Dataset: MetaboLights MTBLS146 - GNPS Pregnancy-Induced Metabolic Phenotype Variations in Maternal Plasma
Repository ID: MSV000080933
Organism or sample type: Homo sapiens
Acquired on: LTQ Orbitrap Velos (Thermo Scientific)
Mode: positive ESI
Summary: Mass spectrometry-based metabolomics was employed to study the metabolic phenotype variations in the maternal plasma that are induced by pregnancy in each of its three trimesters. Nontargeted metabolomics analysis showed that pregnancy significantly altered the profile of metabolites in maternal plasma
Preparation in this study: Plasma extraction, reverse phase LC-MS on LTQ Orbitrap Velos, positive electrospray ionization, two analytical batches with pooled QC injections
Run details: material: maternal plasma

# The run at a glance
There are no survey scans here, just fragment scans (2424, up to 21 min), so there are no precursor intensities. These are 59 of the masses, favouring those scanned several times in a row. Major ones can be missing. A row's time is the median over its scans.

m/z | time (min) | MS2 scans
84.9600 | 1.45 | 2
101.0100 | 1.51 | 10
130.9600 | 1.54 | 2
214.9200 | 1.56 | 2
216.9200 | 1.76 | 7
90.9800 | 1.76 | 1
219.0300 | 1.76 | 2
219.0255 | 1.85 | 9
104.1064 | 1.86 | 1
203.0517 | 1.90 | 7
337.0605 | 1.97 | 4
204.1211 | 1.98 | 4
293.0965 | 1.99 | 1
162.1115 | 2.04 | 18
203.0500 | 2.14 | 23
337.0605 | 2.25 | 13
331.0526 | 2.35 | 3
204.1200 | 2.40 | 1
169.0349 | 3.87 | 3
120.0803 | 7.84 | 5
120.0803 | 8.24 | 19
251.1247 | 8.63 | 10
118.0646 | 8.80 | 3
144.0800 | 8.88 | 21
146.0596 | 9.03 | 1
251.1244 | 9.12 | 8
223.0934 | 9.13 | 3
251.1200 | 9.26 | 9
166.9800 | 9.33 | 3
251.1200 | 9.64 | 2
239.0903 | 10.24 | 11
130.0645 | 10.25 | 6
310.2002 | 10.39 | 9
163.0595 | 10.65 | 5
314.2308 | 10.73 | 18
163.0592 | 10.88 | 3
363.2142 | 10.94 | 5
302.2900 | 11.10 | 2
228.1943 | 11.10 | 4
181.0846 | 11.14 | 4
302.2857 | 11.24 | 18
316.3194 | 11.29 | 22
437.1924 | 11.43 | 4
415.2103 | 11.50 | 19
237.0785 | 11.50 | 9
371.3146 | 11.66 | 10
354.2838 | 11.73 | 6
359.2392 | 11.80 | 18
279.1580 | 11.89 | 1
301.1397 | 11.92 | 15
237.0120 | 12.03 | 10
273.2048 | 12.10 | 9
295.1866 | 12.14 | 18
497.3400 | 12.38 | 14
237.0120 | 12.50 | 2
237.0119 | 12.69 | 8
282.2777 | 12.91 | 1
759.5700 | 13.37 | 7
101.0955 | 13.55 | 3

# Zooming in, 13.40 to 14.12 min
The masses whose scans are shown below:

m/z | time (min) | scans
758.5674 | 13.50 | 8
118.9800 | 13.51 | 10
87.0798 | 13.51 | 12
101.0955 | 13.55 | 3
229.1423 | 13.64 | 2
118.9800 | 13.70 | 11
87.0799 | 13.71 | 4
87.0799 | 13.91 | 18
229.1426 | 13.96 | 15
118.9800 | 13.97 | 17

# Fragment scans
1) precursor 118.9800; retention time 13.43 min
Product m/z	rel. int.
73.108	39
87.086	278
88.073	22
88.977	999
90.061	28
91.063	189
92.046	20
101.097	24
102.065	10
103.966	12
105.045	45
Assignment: Likely inorganic or metal-containing ion. This scan alone may not settle the call. Confidence 0.78.

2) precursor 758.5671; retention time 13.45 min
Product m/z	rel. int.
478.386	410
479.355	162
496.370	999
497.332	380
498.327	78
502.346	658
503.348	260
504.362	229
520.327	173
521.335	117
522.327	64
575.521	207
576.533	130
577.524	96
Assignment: Ion formula probably C42H81NO8P+. This scan alone may not settle the call. Confidence 0.76.
Peak formulas, by exact mass: m/z 577.524 C37H69O4+ | m/z 576.533 C37H70NO3+ | m/z 502.346 C23H53NO8P+

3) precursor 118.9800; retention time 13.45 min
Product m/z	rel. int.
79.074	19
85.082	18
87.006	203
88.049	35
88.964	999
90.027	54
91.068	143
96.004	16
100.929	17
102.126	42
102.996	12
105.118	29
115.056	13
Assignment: Likely inorganic or metal-containing ion. This scan alone may not settle the call. Confidence 0.78.

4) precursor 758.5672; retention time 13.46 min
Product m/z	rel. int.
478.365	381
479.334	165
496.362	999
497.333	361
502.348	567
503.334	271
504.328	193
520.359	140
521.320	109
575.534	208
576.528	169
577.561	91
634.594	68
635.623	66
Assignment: Ion formula probably C42H81NO8P+. This scan alone may not settle the call.

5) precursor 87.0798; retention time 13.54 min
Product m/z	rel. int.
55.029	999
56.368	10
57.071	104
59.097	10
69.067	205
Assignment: The ion is C5H11O+. This scan alone may not settle the call. Much of the strong signal is not assigned to this ion.

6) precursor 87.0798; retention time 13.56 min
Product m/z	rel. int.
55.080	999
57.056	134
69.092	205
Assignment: Ion formula probably C5H11O+. This scan alone may not settle the call. Much of the strong signal is not assigned to this ion.

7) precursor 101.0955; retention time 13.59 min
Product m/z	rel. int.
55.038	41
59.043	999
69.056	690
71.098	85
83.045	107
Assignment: Ion formula probably C6H13O+. This scan alone may not settle the call. Much of the strong signal is not assigned to this ion.

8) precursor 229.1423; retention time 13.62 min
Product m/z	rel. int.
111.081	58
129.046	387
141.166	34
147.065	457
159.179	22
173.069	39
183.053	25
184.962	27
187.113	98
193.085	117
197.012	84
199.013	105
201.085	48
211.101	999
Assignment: Ion formula probably C12H21O4+. This scan alone may not settle the call. Much of the strong signal is not assigned to this ion.

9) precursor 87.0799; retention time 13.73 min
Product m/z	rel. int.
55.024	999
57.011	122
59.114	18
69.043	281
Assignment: Ion formula probably C5H11O+. Much of the strong signal is not assigned to this ion.

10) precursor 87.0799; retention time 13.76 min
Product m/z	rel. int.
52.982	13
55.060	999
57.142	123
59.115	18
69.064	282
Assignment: The ion is C5H11O+. This scan alone may not settle the call. Much of the strong signal is not assigned to this ion.

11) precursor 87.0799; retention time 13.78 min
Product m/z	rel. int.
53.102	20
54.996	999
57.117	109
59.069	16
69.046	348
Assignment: Ion formula probably C5H11O+. This scan alone may not settle the call. Much of the strong signal is not assigned to this ion.

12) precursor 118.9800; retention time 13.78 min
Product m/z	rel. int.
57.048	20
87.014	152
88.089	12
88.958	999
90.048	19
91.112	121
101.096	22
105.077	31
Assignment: Likely inorganic or metal-containing ion. Confidence 0.80.

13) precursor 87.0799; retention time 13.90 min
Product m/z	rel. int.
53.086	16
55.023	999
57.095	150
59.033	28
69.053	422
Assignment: Ion formula probably C5H11O+. This scan alone may not settle the call. Much of the strong signal is not assigned to this ion.

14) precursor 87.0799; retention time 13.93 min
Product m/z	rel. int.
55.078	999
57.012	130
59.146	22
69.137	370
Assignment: Ion formula probably C5H11O+. This scan alone may not settle the call. Much of the strong signal is not assigned to this ion.

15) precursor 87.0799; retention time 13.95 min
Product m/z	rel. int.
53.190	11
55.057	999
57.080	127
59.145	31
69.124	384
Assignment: Ion formula probably C5H11O+. This scan alone may not settle the call. Much of the strong signal is not assigned to this ion.

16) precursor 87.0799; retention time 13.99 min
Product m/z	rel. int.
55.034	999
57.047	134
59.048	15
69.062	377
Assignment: Ion formula probably C5H11O+. This scan alone may not settle the call. Much of the strong signal is not assigned to this ion.

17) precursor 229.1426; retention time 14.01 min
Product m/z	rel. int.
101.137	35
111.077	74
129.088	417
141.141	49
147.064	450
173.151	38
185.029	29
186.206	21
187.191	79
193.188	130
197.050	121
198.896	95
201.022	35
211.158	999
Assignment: Ion formula probably C12H21O4+. This scan alone may not settle the call. Much of the strong signal is not assigned to this ion.

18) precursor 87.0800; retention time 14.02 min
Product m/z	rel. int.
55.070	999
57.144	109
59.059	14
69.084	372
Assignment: Ion formula probably C5H11O+. This scan alone may not settle the call. Much of the strong signal is not assigned to this ion.

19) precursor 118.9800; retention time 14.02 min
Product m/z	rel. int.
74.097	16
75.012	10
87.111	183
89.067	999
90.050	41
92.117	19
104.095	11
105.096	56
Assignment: Likely inorganic or metal-containing ion. This scan alone may not settle the call. Confidence 0.78.

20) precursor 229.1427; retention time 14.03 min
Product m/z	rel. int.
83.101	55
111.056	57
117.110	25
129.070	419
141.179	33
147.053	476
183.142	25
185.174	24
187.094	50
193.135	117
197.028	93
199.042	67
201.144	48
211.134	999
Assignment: Ion formula probably C12H21O4+. This scan alone may not settle the call. Confidence 0.79.
Peak formulas, by exact mass: m/z 211.134 C12H19O3+ | m/z 129.070 C10H9+

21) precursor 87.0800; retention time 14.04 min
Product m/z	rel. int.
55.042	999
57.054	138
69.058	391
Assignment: The ion is C5H11O+. This scan alone may not settle the call. Much of the strong signal is not assigned to this ion.

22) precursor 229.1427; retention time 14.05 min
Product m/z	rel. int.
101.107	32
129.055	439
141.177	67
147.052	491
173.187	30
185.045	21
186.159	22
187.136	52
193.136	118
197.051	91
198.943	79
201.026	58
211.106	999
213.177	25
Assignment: Ion formula probably C12H21O4+. This scan alone may not settle the call. Much of the strong signal is not assigned to this ion.

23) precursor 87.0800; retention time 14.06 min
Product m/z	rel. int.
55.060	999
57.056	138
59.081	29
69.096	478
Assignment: The ion is C5H11O+. This scan alone may not settle the call. Much of the strong signal is not assigned to this ion.

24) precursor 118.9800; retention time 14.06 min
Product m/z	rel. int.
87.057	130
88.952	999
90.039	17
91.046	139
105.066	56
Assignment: Likely inorganic or metal-containing ion. This scan alone may not settle the call. Confidence 0.78.

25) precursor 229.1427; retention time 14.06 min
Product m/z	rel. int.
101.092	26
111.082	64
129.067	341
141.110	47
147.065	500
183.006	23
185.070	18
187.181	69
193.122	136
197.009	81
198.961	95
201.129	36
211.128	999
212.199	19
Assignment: Ion formula probably C12H21O4+. This scan alone may not settle the call. Much of the strong signal is not assigned to this ion.

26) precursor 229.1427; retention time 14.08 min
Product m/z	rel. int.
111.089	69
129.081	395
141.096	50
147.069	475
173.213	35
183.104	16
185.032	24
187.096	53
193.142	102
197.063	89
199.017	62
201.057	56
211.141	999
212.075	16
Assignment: Ion formula probably C12H21O4+. This scan alone may not settle the call. Much of the strong signal is not assigned to this ion.

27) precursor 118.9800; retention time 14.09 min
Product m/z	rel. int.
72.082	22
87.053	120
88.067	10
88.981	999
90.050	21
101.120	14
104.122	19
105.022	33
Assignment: Likely inorganic or metal-containing ion. This scan alone may not settle the call. Confidence 0.78.

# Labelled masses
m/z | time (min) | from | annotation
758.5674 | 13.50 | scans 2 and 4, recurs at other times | tentatively C42H81NO8P+ (perhaps background, or a peak's tail)
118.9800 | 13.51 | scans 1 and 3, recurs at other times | probably an inorganic or metal-containing ion (perhaps background, or a peak's tail)
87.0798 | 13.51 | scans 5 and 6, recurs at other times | probably C5H11O+ (the spectrum may be mixed) (perhaps background, or a peak's tail)
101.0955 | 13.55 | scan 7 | tentatively C6H13O+ (the spectrum may be mixed)
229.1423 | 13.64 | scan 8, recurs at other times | tentatively C12H21O4+ (the spectrum may be mixed) (perhaps background, or a peak's tail)
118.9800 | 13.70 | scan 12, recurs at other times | probably an inorganic or metal-containing ion (perhaps background, or a peak's tail)
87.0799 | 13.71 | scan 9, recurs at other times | tentatively C5H11O+ (the spectrum may be mixed) (perhaps background, or a peak's tail)
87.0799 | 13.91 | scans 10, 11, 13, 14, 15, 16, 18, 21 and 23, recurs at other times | probably C5H11O+ (the spectrum may be mixed) (perhaps background, or a peak's tail)
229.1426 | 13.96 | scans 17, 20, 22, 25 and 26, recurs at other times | tentatively C12H21O4+ (the spectrum may be mixed) (perhaps background, or a peak's tail)
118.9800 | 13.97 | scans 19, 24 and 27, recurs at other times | probably an inorganic or metal-containing ion (perhaps background, or a peak's tail)